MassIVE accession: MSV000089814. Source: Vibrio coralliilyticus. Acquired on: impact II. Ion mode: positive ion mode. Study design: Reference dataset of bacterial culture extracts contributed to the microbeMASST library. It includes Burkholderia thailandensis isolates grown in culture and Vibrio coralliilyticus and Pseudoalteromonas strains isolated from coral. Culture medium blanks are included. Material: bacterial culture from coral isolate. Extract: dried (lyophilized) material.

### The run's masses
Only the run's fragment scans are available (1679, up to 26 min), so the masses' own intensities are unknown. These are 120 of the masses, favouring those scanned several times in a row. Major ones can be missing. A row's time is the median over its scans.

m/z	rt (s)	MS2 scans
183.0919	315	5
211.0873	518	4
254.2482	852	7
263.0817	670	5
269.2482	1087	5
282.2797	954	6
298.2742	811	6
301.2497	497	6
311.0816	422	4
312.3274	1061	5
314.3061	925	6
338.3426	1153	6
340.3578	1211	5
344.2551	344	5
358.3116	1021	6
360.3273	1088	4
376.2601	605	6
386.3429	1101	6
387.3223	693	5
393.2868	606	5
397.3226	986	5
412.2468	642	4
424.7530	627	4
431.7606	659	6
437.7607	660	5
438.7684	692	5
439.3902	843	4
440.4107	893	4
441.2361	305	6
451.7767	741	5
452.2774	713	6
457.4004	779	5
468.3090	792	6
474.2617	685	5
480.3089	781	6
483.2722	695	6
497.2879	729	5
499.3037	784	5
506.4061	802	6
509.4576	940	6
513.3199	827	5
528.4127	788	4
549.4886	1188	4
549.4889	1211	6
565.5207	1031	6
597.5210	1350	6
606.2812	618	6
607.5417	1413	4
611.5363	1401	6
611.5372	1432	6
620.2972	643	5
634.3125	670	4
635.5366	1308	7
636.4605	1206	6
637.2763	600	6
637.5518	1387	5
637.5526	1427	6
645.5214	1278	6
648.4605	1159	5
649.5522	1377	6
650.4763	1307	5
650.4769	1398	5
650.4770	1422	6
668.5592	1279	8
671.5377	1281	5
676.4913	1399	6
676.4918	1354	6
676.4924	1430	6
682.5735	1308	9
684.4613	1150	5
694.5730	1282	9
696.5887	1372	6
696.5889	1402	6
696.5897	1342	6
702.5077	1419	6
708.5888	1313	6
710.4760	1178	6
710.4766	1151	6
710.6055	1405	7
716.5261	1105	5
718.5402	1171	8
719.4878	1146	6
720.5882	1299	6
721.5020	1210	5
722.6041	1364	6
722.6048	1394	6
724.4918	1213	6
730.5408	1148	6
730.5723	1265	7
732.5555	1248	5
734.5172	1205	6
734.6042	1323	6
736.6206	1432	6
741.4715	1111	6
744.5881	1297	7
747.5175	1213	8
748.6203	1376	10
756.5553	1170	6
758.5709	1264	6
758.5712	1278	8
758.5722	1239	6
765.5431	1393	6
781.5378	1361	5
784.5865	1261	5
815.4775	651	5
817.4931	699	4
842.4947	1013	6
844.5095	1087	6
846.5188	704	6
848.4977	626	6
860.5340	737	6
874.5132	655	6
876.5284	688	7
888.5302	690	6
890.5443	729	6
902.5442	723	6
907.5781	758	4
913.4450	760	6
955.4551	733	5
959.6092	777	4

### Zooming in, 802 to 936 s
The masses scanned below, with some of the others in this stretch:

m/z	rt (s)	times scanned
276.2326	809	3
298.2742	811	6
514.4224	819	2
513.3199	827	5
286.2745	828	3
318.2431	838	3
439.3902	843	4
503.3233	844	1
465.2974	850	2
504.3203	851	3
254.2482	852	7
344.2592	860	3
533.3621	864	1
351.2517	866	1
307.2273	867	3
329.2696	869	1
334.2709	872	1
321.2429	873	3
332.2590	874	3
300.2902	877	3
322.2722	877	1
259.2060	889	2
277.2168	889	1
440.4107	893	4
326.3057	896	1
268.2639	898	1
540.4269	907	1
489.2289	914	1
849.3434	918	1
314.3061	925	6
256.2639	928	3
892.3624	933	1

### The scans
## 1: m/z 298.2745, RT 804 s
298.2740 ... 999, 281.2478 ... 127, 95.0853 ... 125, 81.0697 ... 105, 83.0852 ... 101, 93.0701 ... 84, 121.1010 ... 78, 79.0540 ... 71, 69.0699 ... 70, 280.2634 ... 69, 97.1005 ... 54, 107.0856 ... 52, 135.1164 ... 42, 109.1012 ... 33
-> Tentatively the lipid NAE 16:1 (C18H35NO2, [M+H]+). Confidence 0.93.
Peaks: 298.2740 = C18H36NO2+ (precursor); 281.2478 = C18H33O2+ (loss of NH3); 280.2634 = C18H34NO+ (loss of H2O); 135.1164 = C10H15+; 121.1010 = C9H13+; 109.1012 = C8H13+; 107.0856 = C8H11+; 97.1005 = C7H13+; 95.0853 = C7H11+; 93.0701 = C7H9+; 83.0852 = C6H11+; 81.0697 = C6H9+; 79.0540 = C6H7+; 69.0699 = C5H9+

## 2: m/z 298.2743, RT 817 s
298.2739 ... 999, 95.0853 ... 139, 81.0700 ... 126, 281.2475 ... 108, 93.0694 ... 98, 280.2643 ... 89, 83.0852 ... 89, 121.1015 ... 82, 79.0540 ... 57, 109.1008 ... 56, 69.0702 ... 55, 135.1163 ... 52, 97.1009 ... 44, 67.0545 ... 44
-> Tentatively the lipid NAE 16:1 (C18H35NO2, [M+H]+). Confidence 0.93.
Peaks: 298.2739 = C18H36NO2+ (precursor); 281.2475 = C18H33O2+ (loss of NH3); 280.2643 = C18H34NO+ (loss of H2O); 135.1163 = C10H15+; 121.1015 = C9H13+; 109.1008 = C8H13+; 97.1009 = C7H13+; 95.0853 = C7H11+; 93.0694 = C7H9+; 83.0852 = C6H11+; 81.0700 = C6H9+; 79.0540 = C6H7+; 69.0702 = C5H9+; 67.0545 = C5H7+

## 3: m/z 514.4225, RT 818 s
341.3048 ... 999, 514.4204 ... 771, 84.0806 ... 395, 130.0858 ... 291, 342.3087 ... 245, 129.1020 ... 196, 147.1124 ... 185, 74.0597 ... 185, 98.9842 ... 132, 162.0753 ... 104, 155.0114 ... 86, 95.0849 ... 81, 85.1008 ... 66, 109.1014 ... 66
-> Ion formula probably C28H56N3O5+. Confidence 0.56.
Peaks: 514.4204 = C28H56N3O5+ (precursor); 341.3048 = C21H41O3+; 162.0753 = C6H12NO4+; 147.1124 = C6H15N2O2+; 130.0858 = C6H12NO2+; 129.1020 = C6H13N2O+; 109.1014 = C8H13+; 95.0849 = C7H11+; 85.1008 = C6H13+; 84.0806 = C5H10N+; 74.0597 = C3H8NO+

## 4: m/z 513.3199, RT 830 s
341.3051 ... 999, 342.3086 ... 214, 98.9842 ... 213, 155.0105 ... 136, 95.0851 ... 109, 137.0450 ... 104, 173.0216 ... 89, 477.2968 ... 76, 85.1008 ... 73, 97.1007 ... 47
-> Tentatively the lipid LPG 18:0 (C24H49O9P, [M+H]+). Confidence 0.69.
Peaks: 477.2968 = C24H46O7P+ (loss of 2 H2O); 341.3051 = C21H41O3+; 173.0216 = C3H10O6P+; 155.0105 = C3H8O5P+; 137.0450 = C4H9O5+; 98.9842 = H4O4P+; 97.1007 = C7H13+; 95.0851 = C7H11+; 85.1008 = C6H13+

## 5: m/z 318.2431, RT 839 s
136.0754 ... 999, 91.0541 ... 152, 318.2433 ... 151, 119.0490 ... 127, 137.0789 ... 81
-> The ion is C20H32NO2+. Confidence 0.98.
Peaks: 318.2433 = C20H32NO2+ (precursor); 136.0754 = C8H10NO+; 119.0490 = C8H7O+; 91.0541 = C7H7+

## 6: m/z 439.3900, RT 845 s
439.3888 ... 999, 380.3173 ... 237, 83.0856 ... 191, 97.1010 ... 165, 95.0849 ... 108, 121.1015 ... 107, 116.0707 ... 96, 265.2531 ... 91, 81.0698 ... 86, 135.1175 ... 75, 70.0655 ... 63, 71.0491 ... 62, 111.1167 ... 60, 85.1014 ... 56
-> The ion is C26H51N2O3+. Confidence 0.99.
Peaks: 439.3888 = C26H51N2O3+ (precursor); 380.3173 = C23H42NO3+ (loss of C3H9N); 265.2531 = C18H33O+; 135.1175 = C10H15+; 121.1015 = C9H13+; 116.0707 = C5H10NO2+; 111.1167 = C8H15+; 97.1010 = C7H13+; 95.0849 = C7H11+; 85.1014 = C6H13+; 83.0856 = C6H11+; 81.0698 = C6H9+; 71.0491 = C4H7O+; 70.0655 = C4H8N+

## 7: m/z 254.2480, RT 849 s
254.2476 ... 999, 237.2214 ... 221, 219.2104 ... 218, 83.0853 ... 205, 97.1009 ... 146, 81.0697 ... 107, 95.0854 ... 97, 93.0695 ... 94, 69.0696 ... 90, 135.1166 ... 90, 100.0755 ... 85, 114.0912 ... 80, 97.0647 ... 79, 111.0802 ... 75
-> The ion is C16H32NO+. Confidence 1.00. Likely class: Fatty Acyls.
Peaks: 254.2476 = C16H32NO+ (precursor); 237.2214 = C16H29O+ (loss of NH3); 219.2104 = C16H27+ (loss of H2O + NH3); 135.1166 = C10H15+; 114.0912 = C6H12NO+; 111.0802 = C7H11O+; 100.0755 = C5H10NO+; 97.1009 = C7H13+; 97.0647 = C6H9O+; 95.0854 = C7H11+; 93.0695 = C7H9+; 83.0853 = C6H11+; 81.0697 = C6H9+; 69.0696 = C5H9+

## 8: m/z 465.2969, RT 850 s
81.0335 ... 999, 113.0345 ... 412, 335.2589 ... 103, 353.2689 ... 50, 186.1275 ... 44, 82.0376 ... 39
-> Candidate ion formulas, none certain: C25H41N2O6+ 0.60. If C25H41N2O6+: assigned ions: 353.2689 C21H37O4+, 335.2589 C21H35O3+, 186.1275 C13H16N+, 113.0345 C4H5N2O2+, 81.0335 C5H5O+. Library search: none.

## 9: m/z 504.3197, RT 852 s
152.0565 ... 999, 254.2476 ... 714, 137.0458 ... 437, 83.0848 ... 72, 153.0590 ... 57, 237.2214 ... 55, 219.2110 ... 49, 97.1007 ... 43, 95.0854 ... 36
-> By mass alone: 137.0458 C5H5N4O+, 83.0848 C6H11+. Candidate ion formulas, none certain: C26H42N5O5+ 0.18; C26H50NO4S2+ 0.13. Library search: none.

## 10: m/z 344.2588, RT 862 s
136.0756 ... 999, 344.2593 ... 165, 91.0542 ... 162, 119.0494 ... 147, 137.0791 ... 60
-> The ion is C22H34NO2+. Confidence 1.00.
Peaks: 344.2593 = C22H34NO2+ (precursor); 136.0756 = C8H10NO+; 119.0494 = C8H7O+; 91.0542 = C7H7+

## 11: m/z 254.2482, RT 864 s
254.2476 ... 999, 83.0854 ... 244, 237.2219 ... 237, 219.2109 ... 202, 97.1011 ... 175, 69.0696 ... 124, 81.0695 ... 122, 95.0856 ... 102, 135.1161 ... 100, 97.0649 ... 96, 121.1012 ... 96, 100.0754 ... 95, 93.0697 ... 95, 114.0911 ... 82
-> Likely formula C16H31NO ([M+H]+, ion C16H32NO+). Confidence 0.80. Likely class: Fatty Acyls.
Peaks: 254.2476 = C16H32NO+ (precursor); 237.2219 = C16H29O+ (loss of NH3); 219.2109 = C16H27+ (loss of H2O + NH3); 135.1161 = C10H15+; 121.1012 = C9H13+; 114.0911 = C6H12NO+; 100.0754 = C5H10NO+; 97.1011 = C7H13+; 97.0649 = C6H9O+; 95.0856 = C7H11+; 93.0697 = C7H9+; 83.0854 = C6H11+; 81.0695 = C6H9+; 69.0696 = C5H9+

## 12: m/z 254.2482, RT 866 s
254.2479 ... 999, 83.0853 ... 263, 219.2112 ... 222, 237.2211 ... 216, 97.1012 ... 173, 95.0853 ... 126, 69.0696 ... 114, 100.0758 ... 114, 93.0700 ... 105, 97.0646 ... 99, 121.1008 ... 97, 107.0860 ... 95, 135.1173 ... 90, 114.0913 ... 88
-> Likely formula C16H31NO ([M+H]+, ion C16H32NO+). Confidence 0.74. Likely class: Fatty Acyls.
Peaks: 254.2479 = C16H32NO+ (precursor); 237.2211 = C16H29O+ (loss of NH3); 219.2112 = C16H27+ (loss of H2O + NH3); 135.1173 = C10H15+; 121.1008 = C9H13+; 114.0913 = C6H12NO+; 107.0860 = C8H11+; 100.0758 = C5H10NO+; 97.1012 = C7H13+; 97.0646 = C6H9O+; 95.0853 = C7H11+; 93.0700 = C7H9+; 83.0853 = C6H11+; 69.0696 = C5H9+

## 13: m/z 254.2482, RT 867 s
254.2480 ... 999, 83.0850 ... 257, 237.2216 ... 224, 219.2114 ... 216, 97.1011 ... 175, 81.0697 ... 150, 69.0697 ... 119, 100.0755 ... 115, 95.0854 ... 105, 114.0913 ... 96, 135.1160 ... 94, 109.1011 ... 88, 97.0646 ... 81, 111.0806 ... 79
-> Likely formula C16H31NO ([M+H]+, ion C16H32NO+). Confidence 0.74. Likely class: Fatty Acyls.
Peaks: 254.2480 = C16H32NO+ (precursor); 237.2216 = C16H29O+ (loss of NH3); 219.2114 = C16H27+ (loss of H2O + NH3); 135.1160 = C10H15+; 114.0913 = C6H12NO+; 111.0806 = C7H11O+; 109.1011 = C8H13+; 100.0755 = C5H10NO+; 97.1011 = C7H13+; 97.0646 = C6H9O+; 95.0854 = C7H11+; 83.0850 = C6H11+; 81.0697 = C6H9+; 69.0697 = C5H9+

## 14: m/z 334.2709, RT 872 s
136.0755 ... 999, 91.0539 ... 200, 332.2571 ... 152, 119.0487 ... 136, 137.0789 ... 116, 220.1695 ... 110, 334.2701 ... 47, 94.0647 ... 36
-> Candidate ion formulas, none certain: C16H36N3O4+ 0.58. If C16H36N3O4+: fragment formulas: 220.1695 C14H22NO+, 136.0755 C8H10NO+, 119.0487 C8H7O+, 91.0539 C7H7+. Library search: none.

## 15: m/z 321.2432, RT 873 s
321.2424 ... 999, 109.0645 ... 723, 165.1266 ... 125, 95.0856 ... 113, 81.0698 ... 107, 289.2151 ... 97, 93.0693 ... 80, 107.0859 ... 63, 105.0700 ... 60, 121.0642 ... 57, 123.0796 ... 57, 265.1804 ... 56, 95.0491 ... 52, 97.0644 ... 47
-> The ion is C20H33O3+. Confidence 1.00.
Peaks: 321.2424 = C20H33O3+ (precursor); 289.2151 = C19H29O2+ (loss of CH4O); 265.1804 = C16H25O3+ (loss of C4H8); 165.1266 = C11H17O+; 123.0796 = C8H11O+; 121.0642 = C8H9O+; 109.0645 = C7H9O+; 107.0859 = C8H11+; 105.0700 = C8H9+; 97.0644 = C6H9O+; 95.0856 = C7H11+; 95.0491 = C6H7O+; 93.0693 = C7H9+; 81.0698 = C6H9+

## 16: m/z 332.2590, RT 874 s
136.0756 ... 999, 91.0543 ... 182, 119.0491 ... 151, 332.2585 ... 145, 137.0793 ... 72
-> The ion is C21H34NO2+. Confidence 0.94.
Possible structures for C21H35NO3 [M+H-H2O]+ (probability): 0.12 CCCCCCCCCCCCC(=O)NCC(O)c1ccc(O)cc1 (in silico); 0.88 not listed
Peaks: 332.2585 = C21H34NO2+ (precursor); 136.0756 = C8H10NO+; 119.0491 = C8H7O+; 91.0543 = C7H7+

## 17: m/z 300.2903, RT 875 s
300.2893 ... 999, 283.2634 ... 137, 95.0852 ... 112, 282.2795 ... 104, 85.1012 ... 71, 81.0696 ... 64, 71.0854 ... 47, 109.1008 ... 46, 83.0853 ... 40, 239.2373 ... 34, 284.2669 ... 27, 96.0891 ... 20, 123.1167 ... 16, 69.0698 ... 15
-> [M+H]+ of C18H37NO2; probably Palmitoylethanolamide, CCCCCCCCCCCCCCCC(=O)NCCO or a near isomer. Confidence 0.74. Likely class: Organonitrogen compounds.
Peaks: 300.2893 = C18H38NO2+ (precursor); 283.2634 = C18H35O2+ (loss of NH3); 282.2795 = C18H36NO+ (loss of H2O); 239.2373 = C16H31O+ (loss of C2H7NO); 123.1167 = C9H15+; 109.1008 = C8H13+; 95.0852 = C7H11+; 85.1012 = C6H13+; 83.0853 = C6H11+; 81.0696 = C6H9+; 71.0854 = C5H11+; 69.0698 = C5H9+

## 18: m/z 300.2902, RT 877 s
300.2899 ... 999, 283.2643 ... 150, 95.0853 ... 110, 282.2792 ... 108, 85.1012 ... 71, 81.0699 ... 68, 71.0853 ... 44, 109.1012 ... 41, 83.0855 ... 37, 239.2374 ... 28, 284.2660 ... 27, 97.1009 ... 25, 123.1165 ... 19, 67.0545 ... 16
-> [M+H]+ of C18H37NO2; probably Palmitoylethanolamide, CCCCCCCCCCCCCCCC(=O)NCCO or a near isomer. Confidence 0.75. Likely class: Organonitrogen compounds.
Peaks: 300.2899 = C18H38NO2+ (precursor); 283.2643 = C18H35O2+ (loss of NH3); 282.2792 = C18H36NO+ (loss of H2O); 239.2374 = C16H31O+ (loss of C2H7NO); 123.1165 = C9H15+; 109.1012 = C8H13+; 97.1009 = C7H13+; 95.0853 = C7H11+; 85.1012 = C6H13+; 83.0855 = C6H11+; 81.0699 = C6H9+; 71.0853 = C5H11+; 67.0545 = C5H7+

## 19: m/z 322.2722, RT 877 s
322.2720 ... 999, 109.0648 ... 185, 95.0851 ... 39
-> Appears at about the same time as scan 17, and together they fit one molecule, C18H37NO2, as [M+H]+ there and [M+Na]+ here. [M+Na]+ of C18H37NO2; probably Palmitoylethanolamide, CCCCCCCCCCCCCCCC(=O)NCCO or a near isomer. Confidence 0.71. Likely class: Organonitrogen compounds. This ion alone may not settle the call.
Peaks: 322.2720 = C18H37NNaO2+ (precursor); 109.0648 = C7H9O+; 95.0851 = C7H11+

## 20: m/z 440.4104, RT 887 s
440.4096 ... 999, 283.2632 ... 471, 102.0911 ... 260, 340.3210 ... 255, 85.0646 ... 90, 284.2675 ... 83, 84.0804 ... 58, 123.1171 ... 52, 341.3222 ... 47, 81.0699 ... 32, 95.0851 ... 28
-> Likely formula C27H53NO3 ([M+H]+, ion C27H54NO3+). Confidence 0.93. Likely class: Fatty Acyls.
Possible structures for C27H53NO3 [M+H]+ (probability): 0.21 CCCCCCCCCCCCCCCC(=O)OCCN1C(C)(C)CC(O)CC1(C)C (in silico); 0.79 not listed
Peaks: 440.4096 = C27H54NO3+ (precursor); 340.3210 = C21H42NO2+; 283.2632 = C18H35O2+; 123.1171 = C9H15+; 102.0911 = C5H12NO+; 95.0851 = C7H11+; 85.0646 = C5H9O+; 84.0804 = C5H10N+; 81.0699 = C6H9+

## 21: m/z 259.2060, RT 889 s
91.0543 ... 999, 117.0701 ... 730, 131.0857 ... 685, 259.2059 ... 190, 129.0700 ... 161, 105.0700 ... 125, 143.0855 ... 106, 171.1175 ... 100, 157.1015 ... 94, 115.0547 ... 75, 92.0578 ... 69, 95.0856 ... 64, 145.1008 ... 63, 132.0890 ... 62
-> The ion is C18H27O+. Confidence 1.00.
Peaks: 259.2059 = C18H27O+ (precursor); 171.1175 = C13H15+ (loss of C5H12O); 157.1015 = C12H13+; 145.1008 = C11H13+; 143.0855 = C11H11+; 131.0857 = C10H11+; 129.0700 = C10H9+; 117.0701 = C9H9+; 115.0547 = C9H7+; 105.0700 = C8H9+; 95.0856 = C7H11+; 91.0543 = C7H7+

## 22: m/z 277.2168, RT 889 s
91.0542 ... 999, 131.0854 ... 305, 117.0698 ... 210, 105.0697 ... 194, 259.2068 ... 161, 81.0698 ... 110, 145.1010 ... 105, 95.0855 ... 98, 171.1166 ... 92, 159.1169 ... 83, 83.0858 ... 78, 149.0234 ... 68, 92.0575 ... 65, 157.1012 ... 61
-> The ion is C18H29O2+. Confidence 1.00.
Peaks: 259.2068 = C18H27O+ (loss of H2O); 159.1169 = C12H15+; 145.1010 = C11H13+; 131.0854 = C10H11+; 117.0698 = C9H9+; 105.0697 = C8H9+; 95.0855 = C7H11+; 91.0542 = C7H7+; 83.0858 = C6H11+; 81.0698 = C6H9+

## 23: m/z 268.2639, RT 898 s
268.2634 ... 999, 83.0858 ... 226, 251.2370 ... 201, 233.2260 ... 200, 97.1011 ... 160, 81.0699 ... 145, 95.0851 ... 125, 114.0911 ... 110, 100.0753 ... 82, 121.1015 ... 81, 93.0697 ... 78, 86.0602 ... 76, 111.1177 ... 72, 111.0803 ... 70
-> Probably FA 17:1 amide, C17H33NO, as [M+H]+. Confidence 0.72.
Peaks: 268.2634 = C17H34NO+ (precursor); 251.2370 = C17H31O+ (loss of NH3); 233.2260 = C17H29+ (loss of H2O + NH3); 121.1015 = C9H13+; 114.0911 = C6H12NO+; 111.1177 = C8H15+; 111.0803 = C7H11O+; 100.0753 = C5H10NO+; 97.1011 = C7H13+; 95.0851 = C7H11+; 93.0697 = C7H9+; 86.0602 = C4H8NO+; 83.0858 = C6H11+; 81.0699 = C6H9+

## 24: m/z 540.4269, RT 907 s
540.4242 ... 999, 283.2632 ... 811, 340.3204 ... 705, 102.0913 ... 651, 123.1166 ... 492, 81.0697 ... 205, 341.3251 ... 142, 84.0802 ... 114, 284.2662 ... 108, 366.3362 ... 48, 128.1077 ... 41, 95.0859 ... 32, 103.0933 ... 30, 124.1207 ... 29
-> The ion is C31H58NO6+. Confidence 0.99. Likely class: Fatty Acyls.
Peaks: 540.4242 = C31H58NO6+ (precursor); 366.3362 = C23H44NO2+; 340.3204 = C21H42NO2+; 283.2632 = C18H35O2+; 128.1077 = C7H14NO+; 123.1166 = C9H15+; 102.0913 = C5H12NO+; 84.0802 = C5H10N+; 81.0697 = C6H9+

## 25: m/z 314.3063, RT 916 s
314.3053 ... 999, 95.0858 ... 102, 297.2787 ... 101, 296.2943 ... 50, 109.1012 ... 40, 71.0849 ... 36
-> [M+H]+ of C19H39NO2; probably Heptadecanoyl Ethanolamide, CCCCCCCCCCCCCCCCC(=O)NCCO or a near isomer. Confidence 0.78.
Possible structures for C19H39NO2 [M+H]+ (probability): 0.39 Heptadecanoyl Ethanolamide, CCCCCCCCCCCCCCCCC(=O)NCCO; 0.08 N-(hydroxymethyl)octadecanamide, CCCCCCCCCCCCCCCCCC(=O)NCO; 0.53 not listed
Peaks: 314.3053 = C19H40NO2+ (precursor); 297.2787 = C19H37O2+ (loss of NH3); 296.2943 = C19H38NO+ (loss of H2O); 109.1012 = C8H13+; 95.0858 = C7H11+; 71.0849 = C5H11+

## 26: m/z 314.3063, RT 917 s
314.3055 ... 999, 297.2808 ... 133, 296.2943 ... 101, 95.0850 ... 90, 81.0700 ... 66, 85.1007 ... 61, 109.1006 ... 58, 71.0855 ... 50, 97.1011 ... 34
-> The ion is C19H40NO2+. Confidence 1.00. Likely class: Organonitrogen compounds.
Peaks: 314.3055 = C19H40NO2+ (precursor); 296.2943 = C19H38NO+ (loss of H2O); 109.1006 = C8H13+; 97.1011 = C7H13+; 95.0850 = C7H11+; 85.1007 = C6H13+; 81.0700 = C6H9+; 71.0855 = C5H11+

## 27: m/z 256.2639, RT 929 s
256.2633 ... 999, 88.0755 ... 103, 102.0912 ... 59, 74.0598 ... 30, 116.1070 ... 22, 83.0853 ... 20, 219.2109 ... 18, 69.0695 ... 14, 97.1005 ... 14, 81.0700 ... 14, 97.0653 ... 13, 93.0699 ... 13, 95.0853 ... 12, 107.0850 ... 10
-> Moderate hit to Palmitamide, C(C)CCCCCCCCCCCCCC(N)=O; C16H33NO as [M+H]+. The formula is firmer than the structure. The spectrum does not place double bonds or branches. (Lipids and lipid-like molecules / Fatty Acyls).
Peaks: 256.2633 = C16H34NO+ (precursor); 116.1070 = C6H14NO+; 107.0850 = C8H11+; 102.0912 = C5H12NO+; 97.1005 = C7H13+; 95.0853 = C7H11+; 93.0699 = C7H9+; 88.0755 = C4H10NO+; 83.0853 = C6H11+; 81.0700 = C6H9+; 74.0598 = C3H8NO+; 69.0695 = C5H9+

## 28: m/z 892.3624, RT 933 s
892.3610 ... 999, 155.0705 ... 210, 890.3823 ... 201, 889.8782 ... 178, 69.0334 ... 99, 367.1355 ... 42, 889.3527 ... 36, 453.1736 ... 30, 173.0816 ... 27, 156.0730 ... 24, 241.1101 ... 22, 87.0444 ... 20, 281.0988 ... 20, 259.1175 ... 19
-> By mass alone: 155.0705 C8H11O3+, 87.0444 C4H7O2+, 69.0334 C4H5O+. No confident formula. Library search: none.

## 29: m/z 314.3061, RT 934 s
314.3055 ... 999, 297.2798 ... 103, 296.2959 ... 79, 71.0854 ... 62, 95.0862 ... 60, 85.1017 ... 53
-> Tentatively 4-hydroxy-N-pentadecylbutanamide, CCCCCCCCCCCCCCCNC(=O)CCCO or a related isomer (C19H39NO2, [M+H]+). Confidence 0.52. Likely class: Organonitrogen compounds.
Peaks: 314.3055 = C19H40NO2+ (precursor); 297.2798 = C19H37O2+ (loss of NH3); 296.2959 = C19H38NO+ (loss of H2O); 95.0862 = C7H11+; 85.1017 = C6H13+; 71.0854 = C5H11+

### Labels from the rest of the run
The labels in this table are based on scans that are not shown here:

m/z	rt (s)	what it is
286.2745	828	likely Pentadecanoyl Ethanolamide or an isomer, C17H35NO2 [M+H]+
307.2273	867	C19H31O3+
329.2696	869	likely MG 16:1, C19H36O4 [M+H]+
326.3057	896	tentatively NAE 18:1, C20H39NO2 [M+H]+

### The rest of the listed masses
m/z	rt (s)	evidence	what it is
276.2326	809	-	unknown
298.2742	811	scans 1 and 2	tentatively NAE 16:1, C18H35NO2 [M+H]+
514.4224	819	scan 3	tentatively C28H56N3O5+
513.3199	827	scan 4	tentatively LPG 18:0, C24H49O9P [M+H]+
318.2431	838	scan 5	C20H32NO2+
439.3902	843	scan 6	C26H51N2O3+
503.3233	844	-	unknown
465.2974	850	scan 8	unknown
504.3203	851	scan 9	unknown
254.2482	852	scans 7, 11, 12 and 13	probably C16H31NO [M+H]+
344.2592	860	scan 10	C22H34NO2+
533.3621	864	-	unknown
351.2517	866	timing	probably [M+Na]+ of the molecule that gives 329.2696 (likely MG 16:1)
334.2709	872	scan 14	unknown
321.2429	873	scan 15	C20H33O3+
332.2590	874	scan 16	C21H34NO2+
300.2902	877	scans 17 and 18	likely Palmitoylethanolamide or an isomer, C18H37NO2 [M+H]+
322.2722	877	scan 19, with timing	probably [M+Na]+ of the molecule that gives 300.2902 (likely Palmitoylethanolamide or an isomer)
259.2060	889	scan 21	C18H27O+
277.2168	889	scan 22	C18H29O2+
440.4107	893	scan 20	probably C27H53NO3 [M+H]+
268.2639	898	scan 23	likely FA 17:1 amide, C17H33NO [M+H]+, usually a lab contaminant
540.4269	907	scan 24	C31H58NO6+
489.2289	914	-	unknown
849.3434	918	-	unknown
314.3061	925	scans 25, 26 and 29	likely Heptadecanoyl Ethanolamide or an isomer, C19H39NO2 [M+H]+
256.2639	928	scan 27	tentatively Palmitamide or an isomer, C16H33NO [M+H]+, usually a lab contaminant
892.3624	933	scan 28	unknown

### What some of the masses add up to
- At 869 s, 2 masses probably come from one molecule, likely MG 16:1 (C19H36O4): 329.2696 [M+H]+ and 351.2517 [M+Na]+.
- At 877 s, 2 masses probably come from one molecule, likely Palmitoylethanolamide or an isomer (C18H37NO2): 300.2902 [M+H]+ and 322.2722 [M+Na]+.